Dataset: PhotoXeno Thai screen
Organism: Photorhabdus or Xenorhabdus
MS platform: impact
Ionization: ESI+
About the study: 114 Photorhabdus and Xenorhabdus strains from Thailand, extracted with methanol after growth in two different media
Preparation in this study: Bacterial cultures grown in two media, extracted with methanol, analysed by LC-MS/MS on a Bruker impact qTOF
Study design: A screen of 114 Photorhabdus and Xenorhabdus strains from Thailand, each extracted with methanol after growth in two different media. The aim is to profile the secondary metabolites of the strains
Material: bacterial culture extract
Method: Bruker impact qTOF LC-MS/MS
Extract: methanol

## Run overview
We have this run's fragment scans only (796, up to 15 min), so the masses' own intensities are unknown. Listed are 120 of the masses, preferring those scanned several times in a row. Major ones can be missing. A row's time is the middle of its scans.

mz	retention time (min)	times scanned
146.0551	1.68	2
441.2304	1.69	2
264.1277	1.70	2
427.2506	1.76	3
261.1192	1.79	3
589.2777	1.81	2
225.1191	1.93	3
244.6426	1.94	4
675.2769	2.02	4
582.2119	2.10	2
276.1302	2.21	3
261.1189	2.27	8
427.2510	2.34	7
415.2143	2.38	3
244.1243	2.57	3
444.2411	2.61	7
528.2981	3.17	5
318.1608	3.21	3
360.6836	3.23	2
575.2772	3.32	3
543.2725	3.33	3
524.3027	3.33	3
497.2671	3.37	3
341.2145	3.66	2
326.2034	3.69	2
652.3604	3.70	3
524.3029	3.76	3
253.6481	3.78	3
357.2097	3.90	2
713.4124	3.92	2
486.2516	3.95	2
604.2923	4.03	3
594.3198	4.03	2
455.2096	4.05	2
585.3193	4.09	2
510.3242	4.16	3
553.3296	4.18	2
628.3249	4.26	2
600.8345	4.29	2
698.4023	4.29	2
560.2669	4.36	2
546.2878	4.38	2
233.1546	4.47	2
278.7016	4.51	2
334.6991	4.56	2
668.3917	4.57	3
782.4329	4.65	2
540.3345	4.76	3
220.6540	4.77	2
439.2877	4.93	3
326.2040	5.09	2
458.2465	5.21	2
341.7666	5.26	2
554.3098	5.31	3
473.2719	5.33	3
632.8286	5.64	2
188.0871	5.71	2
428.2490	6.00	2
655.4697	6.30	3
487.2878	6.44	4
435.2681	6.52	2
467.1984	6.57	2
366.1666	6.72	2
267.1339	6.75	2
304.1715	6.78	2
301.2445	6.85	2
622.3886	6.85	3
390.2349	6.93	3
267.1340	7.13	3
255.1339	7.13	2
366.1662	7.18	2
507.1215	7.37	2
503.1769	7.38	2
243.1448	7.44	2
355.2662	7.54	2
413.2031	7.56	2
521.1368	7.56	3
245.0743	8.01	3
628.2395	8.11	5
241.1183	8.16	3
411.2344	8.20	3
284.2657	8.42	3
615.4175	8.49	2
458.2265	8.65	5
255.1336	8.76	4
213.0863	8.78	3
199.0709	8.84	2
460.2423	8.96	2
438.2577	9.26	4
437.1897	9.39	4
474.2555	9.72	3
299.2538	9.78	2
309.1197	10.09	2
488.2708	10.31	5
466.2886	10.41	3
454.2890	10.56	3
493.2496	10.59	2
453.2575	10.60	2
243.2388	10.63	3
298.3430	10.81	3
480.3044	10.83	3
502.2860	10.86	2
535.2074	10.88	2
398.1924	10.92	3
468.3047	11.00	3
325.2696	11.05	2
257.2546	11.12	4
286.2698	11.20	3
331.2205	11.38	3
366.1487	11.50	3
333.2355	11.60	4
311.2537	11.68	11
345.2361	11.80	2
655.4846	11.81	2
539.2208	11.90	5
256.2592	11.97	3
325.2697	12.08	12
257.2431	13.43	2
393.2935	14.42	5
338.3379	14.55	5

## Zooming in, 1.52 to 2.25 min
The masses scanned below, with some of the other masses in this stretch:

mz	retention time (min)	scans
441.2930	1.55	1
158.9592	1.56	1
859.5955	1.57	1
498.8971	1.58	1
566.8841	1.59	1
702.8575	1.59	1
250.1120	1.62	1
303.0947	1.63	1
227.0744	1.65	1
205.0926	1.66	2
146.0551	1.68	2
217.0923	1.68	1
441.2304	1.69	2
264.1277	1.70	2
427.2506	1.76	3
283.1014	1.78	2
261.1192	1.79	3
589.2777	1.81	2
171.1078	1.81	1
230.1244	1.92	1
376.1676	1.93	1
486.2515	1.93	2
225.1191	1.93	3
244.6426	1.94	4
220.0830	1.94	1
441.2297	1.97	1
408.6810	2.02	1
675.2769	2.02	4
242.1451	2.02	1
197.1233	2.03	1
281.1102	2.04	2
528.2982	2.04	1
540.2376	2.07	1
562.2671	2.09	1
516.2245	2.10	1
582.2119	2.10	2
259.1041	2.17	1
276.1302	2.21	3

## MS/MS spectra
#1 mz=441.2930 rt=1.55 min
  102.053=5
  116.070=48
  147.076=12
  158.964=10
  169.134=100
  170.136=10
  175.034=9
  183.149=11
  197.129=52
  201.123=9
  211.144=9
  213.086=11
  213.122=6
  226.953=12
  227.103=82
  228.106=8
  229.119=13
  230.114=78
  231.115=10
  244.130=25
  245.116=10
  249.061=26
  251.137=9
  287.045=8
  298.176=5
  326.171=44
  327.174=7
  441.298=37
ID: Low-mass fragments fit 116.070 C5H10NO2+, 102.053 C4H8NO2+. Ranked ion formulas (unconfirmed): C23H41N2O6+ 0.17. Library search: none.

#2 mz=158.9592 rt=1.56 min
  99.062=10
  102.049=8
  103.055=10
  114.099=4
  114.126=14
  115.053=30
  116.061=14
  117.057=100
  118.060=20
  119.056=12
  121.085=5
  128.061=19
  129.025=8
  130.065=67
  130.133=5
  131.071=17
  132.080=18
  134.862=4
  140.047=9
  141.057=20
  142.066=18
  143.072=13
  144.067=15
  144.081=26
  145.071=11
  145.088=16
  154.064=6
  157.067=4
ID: No formula scored well. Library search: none.

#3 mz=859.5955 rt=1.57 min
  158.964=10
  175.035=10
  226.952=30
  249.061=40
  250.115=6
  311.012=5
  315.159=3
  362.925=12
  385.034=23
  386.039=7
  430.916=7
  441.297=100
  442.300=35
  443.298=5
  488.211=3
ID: Ion formula C52H84NaO8+; adduct and structure open. A better scan would help confirm this.
Structure candidates for C26H42O4 [2M+Na]+, most likely first: 29% Diisononyl phthalate, CC(C)CCCCCCOC(=O)c1ccccc1C(=O)OCCCCCCC(C)C; 5% Dinonyl phthalate, CCCCCCCCCOC(=O)c1ccccc1C(=O)OCCCCCCCCC; 4% bis(2-ethylheptyl) benzene-1,2-dicarboxylate, CCCCCC(CC)COC(=O)c1ccccc1C(=O)OCC(CC)CCCCC; 4% bis(2,6-dimethylheptyl) benzene-1,2-dicarboxylate, CC(C)CCCC(C)COC(=O)c1ccccc1C(=O)OCC(C)CCCC(C)C; 3% Di(2,6-dimethyl-4-heptyl) phthalate, CC(C)CC(CC(C)C)OC(=O)c1ccccc1C(=O)OC(CC(C)C)CC(C)C; 55% something else
Annotated peaks: m/z 175.035 C8H8NaO3+; m/z 249.061 C9H13O8+; m/z 311.012 C14H8NaO7+

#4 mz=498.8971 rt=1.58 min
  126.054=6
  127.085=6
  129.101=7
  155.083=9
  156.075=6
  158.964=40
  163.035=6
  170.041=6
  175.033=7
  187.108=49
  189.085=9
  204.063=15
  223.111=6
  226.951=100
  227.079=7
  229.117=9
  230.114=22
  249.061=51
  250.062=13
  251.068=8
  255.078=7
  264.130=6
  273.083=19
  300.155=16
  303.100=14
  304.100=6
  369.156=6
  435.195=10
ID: Likely salt cluster ion. A better scan would help confirm this.

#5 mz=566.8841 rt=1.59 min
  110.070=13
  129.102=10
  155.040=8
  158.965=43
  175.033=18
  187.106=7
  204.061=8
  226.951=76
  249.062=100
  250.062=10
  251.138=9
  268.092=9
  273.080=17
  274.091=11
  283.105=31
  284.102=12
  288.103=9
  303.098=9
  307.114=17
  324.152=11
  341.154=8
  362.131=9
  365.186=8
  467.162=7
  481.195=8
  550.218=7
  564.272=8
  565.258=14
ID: Likely salt cluster ion. A better scan would help confirm this.

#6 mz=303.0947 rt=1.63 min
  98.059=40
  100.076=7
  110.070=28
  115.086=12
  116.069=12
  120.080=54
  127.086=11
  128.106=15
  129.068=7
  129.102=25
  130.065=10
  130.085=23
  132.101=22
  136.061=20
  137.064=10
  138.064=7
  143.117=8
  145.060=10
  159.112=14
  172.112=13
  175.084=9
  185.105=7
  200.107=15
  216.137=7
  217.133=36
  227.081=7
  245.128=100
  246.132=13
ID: Low-mass fragments fit 116.069 C5H10NO2+, 115.086 C5H11N2O+. No formula scored well. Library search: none.

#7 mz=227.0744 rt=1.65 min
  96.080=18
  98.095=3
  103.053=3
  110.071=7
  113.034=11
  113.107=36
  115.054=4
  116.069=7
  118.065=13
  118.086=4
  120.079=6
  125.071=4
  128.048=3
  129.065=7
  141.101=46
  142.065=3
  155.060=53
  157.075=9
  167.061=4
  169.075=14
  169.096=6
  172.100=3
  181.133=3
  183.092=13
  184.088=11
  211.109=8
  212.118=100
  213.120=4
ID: Low-mass fragments fit 116.069 C5H10NO2+. No formula scored well. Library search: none.

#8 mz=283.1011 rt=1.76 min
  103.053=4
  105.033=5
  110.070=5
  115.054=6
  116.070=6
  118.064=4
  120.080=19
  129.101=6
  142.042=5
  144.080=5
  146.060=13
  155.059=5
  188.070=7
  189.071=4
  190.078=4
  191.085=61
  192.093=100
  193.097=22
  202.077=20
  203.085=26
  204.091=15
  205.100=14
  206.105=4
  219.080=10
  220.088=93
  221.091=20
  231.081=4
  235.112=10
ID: Ion formula C14H16N2NaO3+; adduct and structure open. Another ion of the same compound would help confirm this. Some main peaks are unassigned, so the spectrum may be mixed.

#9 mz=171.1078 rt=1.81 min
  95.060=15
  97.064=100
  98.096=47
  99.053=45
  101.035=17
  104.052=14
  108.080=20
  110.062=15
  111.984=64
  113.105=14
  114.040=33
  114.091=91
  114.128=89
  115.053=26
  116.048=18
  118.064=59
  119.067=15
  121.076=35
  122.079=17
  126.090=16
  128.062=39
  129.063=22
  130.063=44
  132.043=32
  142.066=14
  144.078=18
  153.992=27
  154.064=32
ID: Low-mass fragments fit 98.096 C6H12N+. No formula scored well. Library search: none.

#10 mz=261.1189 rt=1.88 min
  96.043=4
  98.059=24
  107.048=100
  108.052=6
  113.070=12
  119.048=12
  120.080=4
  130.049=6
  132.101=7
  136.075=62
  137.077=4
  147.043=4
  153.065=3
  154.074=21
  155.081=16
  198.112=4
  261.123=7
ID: Likely cyclo(tyrosyl-prolyl), O=C1NC(Cc2ccc(O)cc2)C(=O)N2CCCC12 or a close isomer (C14H16N2O3, [M+H]+). Likely class: Carboxylic acids and derivatives.
Annotated peaks: m/z 96.043 C5H6NO+; m/z 98.059 C5H8NO+; m/z 107.048 C7H7O+; m/z 113.070 C5H9N2O+; m/z 119.048 C8H7O+; m/z 130.049 C5H8NO3+; m/z 136.075 C8H10NO+; m/z 147.043 C9H7O2+; m/z 155.081 C7H11N2O2+; m/z 261.123 C14H17N2O3+ precursor

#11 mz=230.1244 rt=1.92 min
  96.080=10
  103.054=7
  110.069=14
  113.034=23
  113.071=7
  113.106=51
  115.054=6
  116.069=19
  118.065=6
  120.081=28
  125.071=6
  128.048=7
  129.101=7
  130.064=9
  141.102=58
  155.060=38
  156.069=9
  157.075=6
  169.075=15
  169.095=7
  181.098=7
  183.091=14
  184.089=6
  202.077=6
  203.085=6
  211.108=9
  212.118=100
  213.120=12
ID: Low-mass fragments fit 113.106 C6H13N2+, 113.071 C5H9N2O+. No formula scored well. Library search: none.

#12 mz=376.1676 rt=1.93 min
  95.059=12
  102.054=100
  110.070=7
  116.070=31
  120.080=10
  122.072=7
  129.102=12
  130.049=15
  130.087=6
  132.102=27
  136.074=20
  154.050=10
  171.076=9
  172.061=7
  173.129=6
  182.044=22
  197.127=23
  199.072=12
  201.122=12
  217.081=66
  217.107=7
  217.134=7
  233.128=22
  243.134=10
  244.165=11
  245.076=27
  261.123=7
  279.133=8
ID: C15H26N3O8+; most likely C15H25N3O8 as [M+H]+. No structure assigned. Likely class: Polypeptides.
Structure candidates for C15H25N3O8 [M+H]+, most likely first: 7% Asp-Glu-Ile, CCC(C)C(NC(=O)C(CCC(=O)O)NC(=O)C(N)CC(=O)O)C(=O)O; 6% Asp-Glu-Leu, CC(C)CC(NC(=O)C(CCC(=O)O)NC(=O)C(N)CC(=O)O)C(=O)O; 87% something else
Annotated peaks: m/z 95.059 C5H7N2+; m/z 102.054 C4H8NO2+; m/z 110.070 C5H8N3+; m/z 116.070 C5H10NO2+; m/z 129.102 C6H13N2O+; m/z 130.049 C5H8NO3+; m/z 130.087 C6H12NO2+; m/z 132.102 C6H14NO2+; m/z 136.074 C8H10NO+; m/z 154.050 C7H8NO3+; m/z 171.076 C7H11N2O3+; m/z 172.061 C7H10NO4+; m/z 173.129 C8H17N2O2+; m/z 182.044 C8H8NO4+; m/z 197.127 C10H17N2O2+; m/z 201.122 C9H17N2O3+; m/z 217.081 C8H13N2O5+; m/z 217.107 C10H17O5+; m/z 217.134 C13H17N2O+; m/z 233.128 C13H17N2O2+; m/z 243.134 C11H19N2O4+; m/z 244.165 C11H22N3O3+; m/z 245.076 C9H13N2O6+; m/z 261.123 C14H17N2O3+; m/z 279.133 C14H19N2O4+

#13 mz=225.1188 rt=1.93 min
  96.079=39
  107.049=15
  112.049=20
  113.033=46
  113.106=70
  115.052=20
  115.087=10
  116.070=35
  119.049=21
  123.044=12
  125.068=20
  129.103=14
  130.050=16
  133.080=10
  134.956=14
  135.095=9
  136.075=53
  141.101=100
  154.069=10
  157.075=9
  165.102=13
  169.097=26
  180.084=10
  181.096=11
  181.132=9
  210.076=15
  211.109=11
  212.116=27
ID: Low-mass fragments fit 116.070 C5H10NO2+, 113.106 C6H13N2+. No formula scored well. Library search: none.

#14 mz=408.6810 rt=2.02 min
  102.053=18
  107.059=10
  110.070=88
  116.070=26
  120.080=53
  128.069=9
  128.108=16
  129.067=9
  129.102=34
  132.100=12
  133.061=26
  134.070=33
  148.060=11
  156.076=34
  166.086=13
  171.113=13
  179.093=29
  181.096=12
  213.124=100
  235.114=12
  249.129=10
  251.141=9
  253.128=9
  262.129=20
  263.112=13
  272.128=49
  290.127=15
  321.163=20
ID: Low-mass fragments fit 116.070 C5H10NO2+, 102.053 C4H8NO2+. No formula scored well. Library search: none.

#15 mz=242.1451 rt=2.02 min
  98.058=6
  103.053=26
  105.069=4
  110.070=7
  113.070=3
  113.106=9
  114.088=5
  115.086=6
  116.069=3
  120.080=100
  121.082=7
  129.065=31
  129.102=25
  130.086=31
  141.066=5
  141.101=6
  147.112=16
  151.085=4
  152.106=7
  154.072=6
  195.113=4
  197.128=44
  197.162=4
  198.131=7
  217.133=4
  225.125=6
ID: Low-mass fragments fit 115.086 C5H11N2O+, 113.106 C6H13N2+. No formula scored well. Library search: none.

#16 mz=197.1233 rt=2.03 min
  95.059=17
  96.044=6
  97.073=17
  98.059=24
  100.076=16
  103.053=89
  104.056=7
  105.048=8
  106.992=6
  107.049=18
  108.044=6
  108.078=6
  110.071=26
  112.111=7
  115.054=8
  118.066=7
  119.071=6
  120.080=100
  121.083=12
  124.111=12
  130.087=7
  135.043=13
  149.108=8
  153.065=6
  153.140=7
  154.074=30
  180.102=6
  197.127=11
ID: Low-mass fragments fit 112.111 C7H14N+. No formula scored well. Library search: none.

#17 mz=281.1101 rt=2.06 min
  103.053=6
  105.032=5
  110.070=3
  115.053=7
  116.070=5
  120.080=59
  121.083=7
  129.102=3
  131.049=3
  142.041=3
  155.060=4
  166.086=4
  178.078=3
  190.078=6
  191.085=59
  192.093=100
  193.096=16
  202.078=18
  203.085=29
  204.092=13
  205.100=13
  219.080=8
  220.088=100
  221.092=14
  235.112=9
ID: Ion formula C13H17N2O5+; adduct and structure open. A better scan would help confirm this. Some main peaks are unassigned, so the spectrum may be mixed.

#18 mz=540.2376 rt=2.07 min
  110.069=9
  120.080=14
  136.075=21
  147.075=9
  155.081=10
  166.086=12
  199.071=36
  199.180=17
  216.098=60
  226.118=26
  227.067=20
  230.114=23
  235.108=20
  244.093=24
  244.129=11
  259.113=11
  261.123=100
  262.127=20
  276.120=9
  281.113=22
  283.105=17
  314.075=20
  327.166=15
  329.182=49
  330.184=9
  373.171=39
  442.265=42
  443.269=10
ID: Mass differences fit H3PO4 to 442.265. No formula scored well. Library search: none.

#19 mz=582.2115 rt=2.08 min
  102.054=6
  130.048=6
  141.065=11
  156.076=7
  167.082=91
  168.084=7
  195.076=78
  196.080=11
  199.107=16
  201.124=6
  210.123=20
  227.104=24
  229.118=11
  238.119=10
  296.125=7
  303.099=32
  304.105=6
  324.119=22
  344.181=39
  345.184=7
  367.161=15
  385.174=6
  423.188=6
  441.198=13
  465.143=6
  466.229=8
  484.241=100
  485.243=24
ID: C21H37N5O12P+; most likely C21H36N5O12P as [M+H]+. No structure assigned.
Annotated peaks: m/z 102.054 C4H8NO2+; m/z 484.241 C21H34N5O8+ (loss of H3PO4)

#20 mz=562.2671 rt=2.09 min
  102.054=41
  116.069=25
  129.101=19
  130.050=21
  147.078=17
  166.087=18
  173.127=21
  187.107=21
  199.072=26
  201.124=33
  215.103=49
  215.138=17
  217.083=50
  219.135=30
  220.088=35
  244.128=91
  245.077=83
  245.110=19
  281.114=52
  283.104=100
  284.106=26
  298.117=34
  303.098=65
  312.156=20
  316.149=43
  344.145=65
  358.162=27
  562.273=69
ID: Best ion formula, uncertain: C23H40N5O11+. This spectrum alone may not be enough to confirm it.
Annotated peaks: m/z 102.054 C4H8NO2+; m/z 116.069 C5H10NO2+; m/z 129.101 C6H13N2O+; m/z 130.050 C5H8NO3+; m/z 166.087 C9H12NO2+; m/z 173.127 C8H17N2O2+; m/z 187.107 C8H15N2O3+; m/z 201.124 C9H17N2O3+; m/z 215.138 C10H19N2O3+; m/z 244.128 C10H18N3O4+; m/z 298.117 C16H16N3O3+; m/z 312.156 C14H22N3O5+; m/z 316.149 C13H22N3O6+; m/z 344.145 C14H22N3O7+; m/z 562.273 C23H40N5O11+ precursor

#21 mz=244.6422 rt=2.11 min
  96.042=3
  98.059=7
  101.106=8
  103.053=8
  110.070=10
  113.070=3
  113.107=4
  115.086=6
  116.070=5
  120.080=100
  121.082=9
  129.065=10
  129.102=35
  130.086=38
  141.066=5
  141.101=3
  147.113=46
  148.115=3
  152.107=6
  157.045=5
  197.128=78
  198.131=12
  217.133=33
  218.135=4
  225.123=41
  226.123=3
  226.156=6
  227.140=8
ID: No formula scored well. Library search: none.

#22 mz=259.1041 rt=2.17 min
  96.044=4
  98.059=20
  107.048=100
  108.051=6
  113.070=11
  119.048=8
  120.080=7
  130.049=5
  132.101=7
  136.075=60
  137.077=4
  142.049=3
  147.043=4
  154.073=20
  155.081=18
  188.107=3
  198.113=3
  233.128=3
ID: Ranked ion formulas (unconfirmed): C14H15N2O3+ 0.16. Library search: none.

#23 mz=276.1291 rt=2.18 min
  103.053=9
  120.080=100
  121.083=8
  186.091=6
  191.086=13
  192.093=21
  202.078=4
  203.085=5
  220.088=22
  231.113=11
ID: Best ion formula, uncertain: C14H18N3O3+. A better scan would help confirm this.
Structure candidates for C14H17N3O3 [M+H]+, most likely first: 39% Cyclo(S-Phe-S-Gln), NC(=O)CCC1NC(=O)C(Cc2ccccc2)NC1=O; 61% something else
Annotated peaks: m/z 103.053 C8H7+; m/z 186.091 C12H12NO+ (loss of C2H6N2O2); m/z 231.113 C13H15N2O2+ (loss of CH3NO)

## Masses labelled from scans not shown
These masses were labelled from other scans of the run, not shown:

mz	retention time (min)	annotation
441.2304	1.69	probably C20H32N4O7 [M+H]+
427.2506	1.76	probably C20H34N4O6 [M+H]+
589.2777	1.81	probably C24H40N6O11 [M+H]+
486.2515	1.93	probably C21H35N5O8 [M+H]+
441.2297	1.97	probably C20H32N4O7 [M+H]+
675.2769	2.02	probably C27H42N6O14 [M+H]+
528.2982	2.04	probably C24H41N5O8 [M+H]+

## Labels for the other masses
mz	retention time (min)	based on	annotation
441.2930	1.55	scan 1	unlabelled
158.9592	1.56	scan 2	unlabelled
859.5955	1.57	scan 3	probably C52H84NaO8+
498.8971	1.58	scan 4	probably a salt cluster ion
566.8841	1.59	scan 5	probably a salt cluster ion
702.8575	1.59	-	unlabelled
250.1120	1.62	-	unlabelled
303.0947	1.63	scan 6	unlabelled
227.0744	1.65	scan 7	unlabelled
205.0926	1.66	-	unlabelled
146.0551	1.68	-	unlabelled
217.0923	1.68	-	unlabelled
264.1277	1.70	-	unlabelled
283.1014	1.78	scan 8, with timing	probably [M+Na]+ of the molecule that gives 261.1192 (likely cyclo(tyrosyl-prolyl) or an isomer)
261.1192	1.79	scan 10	likely cyclo(tyrosyl-prolyl) or an isomer, C14H16N2O3 [M+H]+
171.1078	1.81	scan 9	unlabelled
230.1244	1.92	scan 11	unlabelled
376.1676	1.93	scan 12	probably C15H25N3O8 [M+H]+
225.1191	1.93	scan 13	unlabelled
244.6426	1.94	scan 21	unlabelled
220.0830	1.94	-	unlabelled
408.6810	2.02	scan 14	unlabelled
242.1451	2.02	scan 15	unlabelled
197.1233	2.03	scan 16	unlabelled
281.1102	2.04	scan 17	probably C13H17N2O5+ (the spectrum may be mixed)
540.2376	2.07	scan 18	unlabelled
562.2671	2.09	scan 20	tentatively C23H40N5O11+
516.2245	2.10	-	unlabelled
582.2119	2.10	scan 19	probably C21H36N5O12P [M+H]+
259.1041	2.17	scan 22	unlabelled
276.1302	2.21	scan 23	tentatively C14H18N3O3+

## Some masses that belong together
- At 1.79 min, 2 masses probably come from one molecule, likely cyclo(tyrosyl-prolyl) or an isomer (C14H16N2O3): 261.1192 [M+H]+ and 283.1014 [M+Na]+.